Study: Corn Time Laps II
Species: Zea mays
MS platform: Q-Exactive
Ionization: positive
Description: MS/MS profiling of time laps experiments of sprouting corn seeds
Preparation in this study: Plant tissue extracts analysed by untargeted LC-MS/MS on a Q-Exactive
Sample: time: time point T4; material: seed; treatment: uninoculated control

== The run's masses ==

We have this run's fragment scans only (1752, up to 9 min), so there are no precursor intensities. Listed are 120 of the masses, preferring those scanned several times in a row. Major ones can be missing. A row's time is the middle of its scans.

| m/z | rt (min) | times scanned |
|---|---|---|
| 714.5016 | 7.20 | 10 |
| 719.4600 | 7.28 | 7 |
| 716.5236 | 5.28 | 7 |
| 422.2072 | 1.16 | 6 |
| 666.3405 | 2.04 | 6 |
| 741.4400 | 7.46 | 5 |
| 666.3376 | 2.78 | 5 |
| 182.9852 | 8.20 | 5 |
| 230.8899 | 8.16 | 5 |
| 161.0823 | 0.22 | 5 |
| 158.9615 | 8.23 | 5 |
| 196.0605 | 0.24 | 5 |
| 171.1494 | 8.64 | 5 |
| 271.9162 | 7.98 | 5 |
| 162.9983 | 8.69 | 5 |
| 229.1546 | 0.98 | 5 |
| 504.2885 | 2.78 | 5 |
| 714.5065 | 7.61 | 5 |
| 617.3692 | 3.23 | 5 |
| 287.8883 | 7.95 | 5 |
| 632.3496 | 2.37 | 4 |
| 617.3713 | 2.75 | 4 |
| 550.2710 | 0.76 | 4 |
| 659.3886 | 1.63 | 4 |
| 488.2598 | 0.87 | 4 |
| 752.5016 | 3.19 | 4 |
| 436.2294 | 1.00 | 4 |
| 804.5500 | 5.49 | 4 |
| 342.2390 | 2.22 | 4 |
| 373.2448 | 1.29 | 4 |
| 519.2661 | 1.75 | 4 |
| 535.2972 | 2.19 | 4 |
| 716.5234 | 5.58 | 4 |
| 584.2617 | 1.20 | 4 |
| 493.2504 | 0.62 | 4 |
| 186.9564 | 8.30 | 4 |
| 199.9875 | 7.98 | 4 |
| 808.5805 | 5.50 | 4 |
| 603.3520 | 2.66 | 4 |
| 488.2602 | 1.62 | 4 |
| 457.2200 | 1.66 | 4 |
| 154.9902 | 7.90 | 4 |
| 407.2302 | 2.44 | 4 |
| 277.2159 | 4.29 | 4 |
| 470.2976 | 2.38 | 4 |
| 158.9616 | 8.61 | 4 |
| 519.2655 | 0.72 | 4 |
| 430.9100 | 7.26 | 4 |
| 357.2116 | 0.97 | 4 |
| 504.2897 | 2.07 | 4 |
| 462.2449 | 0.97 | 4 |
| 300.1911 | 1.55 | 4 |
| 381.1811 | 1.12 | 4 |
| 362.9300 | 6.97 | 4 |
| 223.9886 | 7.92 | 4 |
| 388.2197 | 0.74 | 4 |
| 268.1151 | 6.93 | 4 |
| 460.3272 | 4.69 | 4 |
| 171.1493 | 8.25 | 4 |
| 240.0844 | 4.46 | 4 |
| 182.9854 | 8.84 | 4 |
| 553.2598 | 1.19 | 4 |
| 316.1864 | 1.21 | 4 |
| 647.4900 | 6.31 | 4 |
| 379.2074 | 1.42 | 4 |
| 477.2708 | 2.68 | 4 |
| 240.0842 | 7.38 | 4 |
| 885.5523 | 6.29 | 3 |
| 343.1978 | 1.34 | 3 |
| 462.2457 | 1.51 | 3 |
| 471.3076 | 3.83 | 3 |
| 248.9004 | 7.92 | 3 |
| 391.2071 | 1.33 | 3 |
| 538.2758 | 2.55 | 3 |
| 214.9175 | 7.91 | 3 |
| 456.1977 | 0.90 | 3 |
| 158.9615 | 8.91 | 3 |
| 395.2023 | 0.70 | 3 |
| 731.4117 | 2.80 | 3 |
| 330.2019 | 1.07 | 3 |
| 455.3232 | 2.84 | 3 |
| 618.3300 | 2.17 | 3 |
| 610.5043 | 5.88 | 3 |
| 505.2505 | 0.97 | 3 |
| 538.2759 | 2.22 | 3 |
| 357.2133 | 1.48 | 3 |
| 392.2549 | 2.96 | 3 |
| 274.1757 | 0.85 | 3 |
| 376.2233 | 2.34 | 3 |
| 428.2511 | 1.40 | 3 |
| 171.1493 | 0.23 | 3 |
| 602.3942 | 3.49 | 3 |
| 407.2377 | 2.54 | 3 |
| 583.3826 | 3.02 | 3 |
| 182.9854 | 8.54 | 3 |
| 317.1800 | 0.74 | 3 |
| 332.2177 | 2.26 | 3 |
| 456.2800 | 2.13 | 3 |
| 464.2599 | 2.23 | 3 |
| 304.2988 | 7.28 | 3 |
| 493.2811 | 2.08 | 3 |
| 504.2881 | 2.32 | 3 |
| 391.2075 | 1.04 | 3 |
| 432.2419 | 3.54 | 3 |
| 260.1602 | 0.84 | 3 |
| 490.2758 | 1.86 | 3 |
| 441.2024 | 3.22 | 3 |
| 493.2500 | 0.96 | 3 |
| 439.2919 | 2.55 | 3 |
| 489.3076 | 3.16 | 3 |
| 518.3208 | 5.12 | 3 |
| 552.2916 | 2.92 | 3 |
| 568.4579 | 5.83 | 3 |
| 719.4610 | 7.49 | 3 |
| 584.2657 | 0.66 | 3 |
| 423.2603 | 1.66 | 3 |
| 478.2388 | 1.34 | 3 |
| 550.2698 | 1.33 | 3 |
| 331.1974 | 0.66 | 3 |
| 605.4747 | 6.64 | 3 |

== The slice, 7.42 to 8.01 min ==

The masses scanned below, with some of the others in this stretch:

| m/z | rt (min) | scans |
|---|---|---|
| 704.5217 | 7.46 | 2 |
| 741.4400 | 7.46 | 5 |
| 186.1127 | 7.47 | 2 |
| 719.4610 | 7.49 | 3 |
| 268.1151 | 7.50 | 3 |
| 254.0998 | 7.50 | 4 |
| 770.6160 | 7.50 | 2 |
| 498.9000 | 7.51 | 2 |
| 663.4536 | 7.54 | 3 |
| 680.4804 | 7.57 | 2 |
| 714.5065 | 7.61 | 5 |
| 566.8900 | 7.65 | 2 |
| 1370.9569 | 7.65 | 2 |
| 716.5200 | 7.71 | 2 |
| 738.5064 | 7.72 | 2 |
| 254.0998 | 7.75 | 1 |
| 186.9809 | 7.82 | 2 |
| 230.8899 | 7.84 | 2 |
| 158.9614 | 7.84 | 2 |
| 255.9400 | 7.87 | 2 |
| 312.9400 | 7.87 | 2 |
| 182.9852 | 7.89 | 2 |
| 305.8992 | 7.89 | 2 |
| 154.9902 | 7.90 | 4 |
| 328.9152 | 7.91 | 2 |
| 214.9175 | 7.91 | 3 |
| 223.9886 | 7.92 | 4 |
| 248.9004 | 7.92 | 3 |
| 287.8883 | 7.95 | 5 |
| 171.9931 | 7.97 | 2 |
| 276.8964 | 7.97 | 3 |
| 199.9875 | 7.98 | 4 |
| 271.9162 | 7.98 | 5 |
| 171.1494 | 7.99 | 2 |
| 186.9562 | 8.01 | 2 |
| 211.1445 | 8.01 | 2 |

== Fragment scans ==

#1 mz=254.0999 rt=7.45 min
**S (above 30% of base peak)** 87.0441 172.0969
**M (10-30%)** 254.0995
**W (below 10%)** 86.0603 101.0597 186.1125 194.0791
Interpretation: Tentatively 2-[acetyl(2-acetyloxyethyl)amino]ethyl acetate, CC(=O)OCCN(CCOC(C)=O)C(C)=O (C10H17NO5, [M+Na]+). (p = 0.65).
Fragment ions: m/z 254.0995 C10H17NNaO5+ precursor; m/z 194.0791 C8H13NNaO3+ loss of C2H4O2; m/z 172.0969 C8H14NO3+ loss of C2H3NaO2; m/z 87.0441 C4H7O2+ loss of C6H10NNaO3
Possible structures for C10H17NO5 [M+Na]+ (probability): 2-[acetyl(2-acetyloxyethyl)amino]ethyl acetate, CC(=O)OCCN(CCOC(C)=O)C(C)=O: 65%; not listed: 35%

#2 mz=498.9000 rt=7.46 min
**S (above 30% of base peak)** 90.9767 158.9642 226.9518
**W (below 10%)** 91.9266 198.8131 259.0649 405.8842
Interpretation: Reads as salt cluster ion. (p = 0.96)

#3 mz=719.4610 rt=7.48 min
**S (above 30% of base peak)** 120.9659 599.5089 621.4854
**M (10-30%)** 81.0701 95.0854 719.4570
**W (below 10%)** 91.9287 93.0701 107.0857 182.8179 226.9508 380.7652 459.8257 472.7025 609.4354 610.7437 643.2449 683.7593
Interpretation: Probably PA 36:4, C39H69O8P, as [M+Na]+. This ion alone may not settle the call. (p = 0.81).
Fragment ions: m/z 719.4570 C39H69NaO8P+ precursor; m/z 621.4854 C39H66NaO4+ loss of H3PO4; m/z 107.0857 C8H11+; m/z 95.0854 C7H11+; m/z 93.0701 C7H9+; m/z 81.0701 C6H9+

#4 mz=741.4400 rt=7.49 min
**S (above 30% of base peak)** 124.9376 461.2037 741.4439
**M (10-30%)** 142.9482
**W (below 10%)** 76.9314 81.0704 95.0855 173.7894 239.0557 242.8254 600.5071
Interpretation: Comes out with scan 3, and together they fit one molecule, C39H69O8P, as [M+Na]+ there and [M+2Na-H]+ here. Going by this scan only: Small ions: 95.0855 C7H11+, 81.0704 C6H9+.

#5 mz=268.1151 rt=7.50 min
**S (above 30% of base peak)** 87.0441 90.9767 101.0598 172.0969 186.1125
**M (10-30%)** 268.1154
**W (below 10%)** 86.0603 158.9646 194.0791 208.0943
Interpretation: Ion C11H19NNaO5+, likely [M+Na]+ of C11H19NO5; structure open. (p = 0.83). Likely class: Carboxylic acids and derivatives. This ion alone may not settle the call.
Fragment ions: m/z 268.1154 C11H19NNaO5+ precursor; m/z 208.0943 C9H15NNaO3+ loss of C2H4O2; m/z 194.0791 C8H13NNaO3+ loss of C3H6O2; m/z 186.1125 C9H16NO3+ loss of C2H3NaO2; m/z 172.0969 C8H14NO3+ loss of C3H5NaO2; m/z 101.0598 C5H9O2+ loss of C6H10NNaO3; m/z 87.0441 C4H7O2+ loss of C7H12NNaO3

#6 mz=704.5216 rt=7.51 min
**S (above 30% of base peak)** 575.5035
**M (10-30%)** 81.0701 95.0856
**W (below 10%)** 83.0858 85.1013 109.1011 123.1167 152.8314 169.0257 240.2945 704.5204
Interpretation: Tentatively CCCCCC=CCC=CCCCCCCCC(=O)OC(COC(=O)CCCCCCCCCCCCCCC)COP(=O)(O)OC or a related isomer (C38H71O8P, [M+NH4]+). (p = 0.54).
Fragment ions: m/z 704.5204 C38H75NO8P+ precursor; m/z 575.5035 C37H67O4+; m/z 169.0257 C4H10O5P+; m/z 123.1167 C9H15+; m/z 109.1011 C8H13+; m/z 95.0856 C7H11+; m/z 85.1013 C6H13+; m/z 83.0858 C6H11+; m/z 81.0701 C6H9+

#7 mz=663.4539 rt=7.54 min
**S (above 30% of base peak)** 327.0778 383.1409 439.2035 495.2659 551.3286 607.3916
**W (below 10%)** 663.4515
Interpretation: Likely Tris(2,4-di-tert-butylphenyl)phosphate, CC(C)(C)c1ccc(OP(=O)(Oc2ccc(C(C)(C)C)cc2C(C)(C)C)Oc2ccc(C(C)(C)C)cc2C(C)(C)C)c(C(C)(C)C)c1 or a close isomer (C42H63O4P, [M+H]+). (p = 0.73).
Fragment ions: m/z 663.4515 C42H64O4P+ precursor; m/z 607.3916 C38H56O4P+ loss of C4H8; m/z 551.3286 C34H48O4P+ loss of C8H16; m/z 495.2659 C30H40O4P+ loss of C12H24; m/z 439.2035 C26H32O4P+; m/z 383.1409 C22H24O4P+; m/z 327.0778 C18H16O4P+
Possible structures for C42H63O4P [M+H]+ (probability): Tris(2,4-di-tert-butylphenyl)phosphate, CC(C)(C)c1ccc(OP(=O)(Oc2ccc(C(C)(C)C)cc2C(C)(C)C)Oc2ccc(C(C)(C)C)cc2C(C)(C)C)c(C(C)(C)C)c1: 38%; tris(3,5-ditert-butylphenyl) phosphate, CC(C)(C)c1cc(OP(=O)(Oc2cc(C(C)(C)C)cc(C(C)(C)C)c2)Oc2cc(C(C)(C)C)cc(C(C)(C)C)c2)cc(C(C)(C)C)c1: 4%; not listed: 58%

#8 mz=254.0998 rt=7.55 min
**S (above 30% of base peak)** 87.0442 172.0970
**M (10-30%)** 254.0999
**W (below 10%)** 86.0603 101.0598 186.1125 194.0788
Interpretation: Tentatively 2-[acetyl(2-acetyloxyethyl)amino]ethyl acetate, CC(=O)OCCN(CCOC(C)=O)C(C)=O (C10H17NO5, [M+Na]+). (p = 0.65).
Fragment ions: m/z 254.0999 C10H17NNaO5+ precursor; m/z 194.0788 C8H13NNaO3+ loss of C2H4O2; m/z 186.1125 C9H16NO3+ loss of CHNaO2; m/z 172.0970 C8H14NO3+ loss of C2H3NaO2; m/z 87.0442 C4H7O2+ loss of C6H10NNaO3
Possible structures for C10H17NO5 [M+Na]+ (probability): 2-[acetyl(2-acetyloxyethyl)amino]ethyl acetate, CC(=O)OCCN(CCOC(C)=O)C(C)=O: 65%; not listed: 35%

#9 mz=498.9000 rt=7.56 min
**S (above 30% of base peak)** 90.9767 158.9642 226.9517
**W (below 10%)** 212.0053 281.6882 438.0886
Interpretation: Reads as salt cluster ion. (p = 0.96)

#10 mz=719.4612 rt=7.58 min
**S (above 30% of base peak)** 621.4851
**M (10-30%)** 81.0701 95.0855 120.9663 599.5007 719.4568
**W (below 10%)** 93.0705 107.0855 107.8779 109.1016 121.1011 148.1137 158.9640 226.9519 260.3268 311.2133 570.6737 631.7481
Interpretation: Ion formula probably C39H69NaO8P+. (p = 0.67).
Fragment ions: m/z 719.4568 C39H69NaO8P+ precursor; m/z 621.4851 C39H66NaO4+ loss of H3PO4; m/z 599.5007 C37H68NaO4+ loss of C2HO4P; m/z 121.1011 C9H13+; m/z 109.1016 C8H13+; m/z 107.0855 C8H11+; m/z 95.0855 C7H11+; m/z 93.0705 C7H9+; m/z 81.0701 C6H9+

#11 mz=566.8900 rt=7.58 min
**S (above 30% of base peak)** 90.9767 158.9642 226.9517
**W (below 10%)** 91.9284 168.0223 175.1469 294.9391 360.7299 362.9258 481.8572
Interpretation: Reads as salt cluster ion. (p = 0.80)

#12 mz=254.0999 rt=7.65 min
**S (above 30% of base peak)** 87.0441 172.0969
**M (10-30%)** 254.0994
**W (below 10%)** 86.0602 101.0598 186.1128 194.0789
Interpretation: Tentatively 2-[acetyl(2-acetyloxyethyl)amino]ethyl acetate, CC(=O)OCCN(CCOC(C)=O)C(C)=O (C10H17NO5, [M+Na]+). (p = 0.65). Likely class: Carboxylic acids and derivatives.
Fragment ions: m/z 254.0994 C10H17NNaO5+ precursor; m/z 194.0789 C8H13NNaO3+ loss of C2H4O2; m/z 172.0969 C8H14NO3+ loss of C2H3NaO2; m/z 87.0441 C4H7O2+ loss of C6H10NNaO3
Possible structures for C10H17NO5 [M+Na]+ (probability): 2-[acetyl(2-acetyloxyethyl)amino]ethyl acetate, CC(=O)OCCN(CCOC(C)=O)C(C)=O: 65%; not listed: 35%

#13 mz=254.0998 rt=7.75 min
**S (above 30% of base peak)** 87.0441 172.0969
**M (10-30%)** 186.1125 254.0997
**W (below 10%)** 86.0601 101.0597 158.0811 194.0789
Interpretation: Tentatively 2-[acetyl(2-acetyloxyethyl)amino]ethyl acetate, CC(=O)OCCN(CCOC(C)=O)C(C)=O (C10H17NO5, [M+Na]+). (p = 0.65).
Fragment ions: m/z 254.0997 C10H17NNaO5+ precursor; m/z 194.0789 C8H13NNaO3+ loss of C2H4O2; m/z 186.1125 C9H16NO3+ loss of CHNaO2; m/z 172.0969 C8H14NO3+ loss of C2H3NaO2; m/z 101.0597 C5H9O2+ loss of C5H8NNaO3; m/z 87.0441 C4H7O2+ loss of C6H10NNaO3; m/z 86.0601 C4H8NO+ loss of C6H9NaO4
Possible structures for C10H17NO5 [M+Na]+ (probability): 2-[acetyl(2-acetyloxyethyl)amino]ethyl acetate, CC(=O)OCCN(CCOC(C)=O)C(C)=O: 65%; not listed: 35%

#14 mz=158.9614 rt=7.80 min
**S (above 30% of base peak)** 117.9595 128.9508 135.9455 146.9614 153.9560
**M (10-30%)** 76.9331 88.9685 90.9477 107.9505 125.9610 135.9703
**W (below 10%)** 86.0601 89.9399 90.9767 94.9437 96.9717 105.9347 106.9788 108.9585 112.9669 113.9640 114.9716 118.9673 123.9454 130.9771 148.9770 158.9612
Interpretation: Reads as salt cluster ion. (p = 0.80)

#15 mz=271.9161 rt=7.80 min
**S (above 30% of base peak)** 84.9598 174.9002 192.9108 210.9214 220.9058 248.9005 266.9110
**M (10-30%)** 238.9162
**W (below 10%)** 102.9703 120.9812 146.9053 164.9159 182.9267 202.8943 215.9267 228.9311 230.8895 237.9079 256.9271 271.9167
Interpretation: Reads as inorganic or metal-containing ion. (p = 0.80)

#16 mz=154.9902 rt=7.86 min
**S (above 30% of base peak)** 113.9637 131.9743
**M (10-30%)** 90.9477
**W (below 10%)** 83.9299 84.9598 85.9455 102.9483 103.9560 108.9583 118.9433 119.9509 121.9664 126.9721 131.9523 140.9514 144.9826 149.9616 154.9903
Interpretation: Reads as inorganic or metal-containing ion. (p = 0.80)

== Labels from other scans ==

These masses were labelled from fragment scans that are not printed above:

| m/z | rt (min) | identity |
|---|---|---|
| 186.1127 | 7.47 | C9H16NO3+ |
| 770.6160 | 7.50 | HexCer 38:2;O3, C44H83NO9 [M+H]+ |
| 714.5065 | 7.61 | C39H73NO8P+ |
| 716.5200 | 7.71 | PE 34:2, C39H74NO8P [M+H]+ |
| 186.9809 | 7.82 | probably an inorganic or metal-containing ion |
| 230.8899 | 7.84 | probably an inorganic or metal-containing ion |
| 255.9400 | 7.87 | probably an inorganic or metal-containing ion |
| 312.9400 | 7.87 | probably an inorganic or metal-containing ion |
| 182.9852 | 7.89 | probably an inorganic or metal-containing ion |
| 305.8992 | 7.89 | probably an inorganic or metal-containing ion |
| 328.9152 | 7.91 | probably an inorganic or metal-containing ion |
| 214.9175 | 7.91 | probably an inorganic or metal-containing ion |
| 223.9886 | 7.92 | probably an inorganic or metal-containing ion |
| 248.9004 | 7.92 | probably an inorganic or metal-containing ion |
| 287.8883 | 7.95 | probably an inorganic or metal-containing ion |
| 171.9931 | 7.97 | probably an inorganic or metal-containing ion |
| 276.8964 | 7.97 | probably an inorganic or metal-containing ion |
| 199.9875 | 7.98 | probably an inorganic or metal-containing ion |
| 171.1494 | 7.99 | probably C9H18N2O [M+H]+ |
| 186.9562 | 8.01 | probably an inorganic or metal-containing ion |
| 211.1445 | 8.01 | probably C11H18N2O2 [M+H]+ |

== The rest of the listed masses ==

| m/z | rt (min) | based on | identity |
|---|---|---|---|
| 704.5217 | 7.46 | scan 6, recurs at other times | tentatively CCCCCC=CCC=CCCCCCCCC(=O)OC(COC(=O)CCCCCCCCCCCCCCC)COP(=O)(O)OC or an isomer, C38H71O8P [M+NH4]+ (perhaps background, or a peak's tail) |
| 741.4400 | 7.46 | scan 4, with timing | probably [M+2Na-H]+ of the molecule that gives 719.4610 (likely PA 36:4) |
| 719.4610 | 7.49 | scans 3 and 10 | likely PA 36:4, C39H69O8P [M+Na]+ |
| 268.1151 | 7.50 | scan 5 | probably C11H19NO5 [M+Na]+ |
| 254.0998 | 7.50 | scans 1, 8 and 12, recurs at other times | tentatively 2-[acetyl(2-acetyloxyethyl)amino]ethyl acetate, C10H17NO5 [M+Na]+, usually a lab contaminant (perhaps background, or a peak's tail) |
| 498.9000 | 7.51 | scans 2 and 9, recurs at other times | probably a salt cluster ion (perhaps background, or a peak's tail) |
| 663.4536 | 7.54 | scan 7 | likely Tris(2,4-di-tert-butylphenyl)phosphate or an isomer, C42H63O4P [M+H]+, usually a lab contaminant |
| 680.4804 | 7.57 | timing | probably [M+NH4]+ of the molecule that gives 663.4536 (likely Tris(2,4-di-tert-butylphenyl)phosphate or an isomer), usually a lab contaminant |
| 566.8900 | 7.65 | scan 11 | probably a salt cluster ion |
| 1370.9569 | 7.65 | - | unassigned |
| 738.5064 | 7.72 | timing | probably [M+Na]+ of the molecule that gives 716.5200 (PE 34:2) |
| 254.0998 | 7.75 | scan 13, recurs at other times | tentatively 2-[acetyl(2-acetyloxyethyl)amino]ethyl acetate, C10H17NO5 [M+Na]+, usually a lab contaminant (perhaps background, or a peak's tail) |
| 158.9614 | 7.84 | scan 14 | probably a salt cluster ion |
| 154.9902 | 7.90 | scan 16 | probably an inorganic or metal-containing ion |
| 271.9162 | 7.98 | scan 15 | probably an inorganic or metal-containing ion |

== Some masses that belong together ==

- At 7.49 min, 2 masses probably come from one molecule, likely PA 36:4 (C39H69O8P): 719.4610 [M+Na]+ and 741.4400 [M+2Na-H]+.
- At 7.54 min, 2 masses probably come from one molecule, likely Tris(2,4-di-tert-butylphenyl)phosphate or an isomer (C42H63O4P), usually a lab contaminant: 663.4536 [M+H]+ and 680.4804 [M+NH4]+.
- At 7.71 min, 2 masses probably come from one molecule, PE 34:2 (C39H74NO8P): 716.5200 [M+H]+ and 738.5064 [M+Na]+.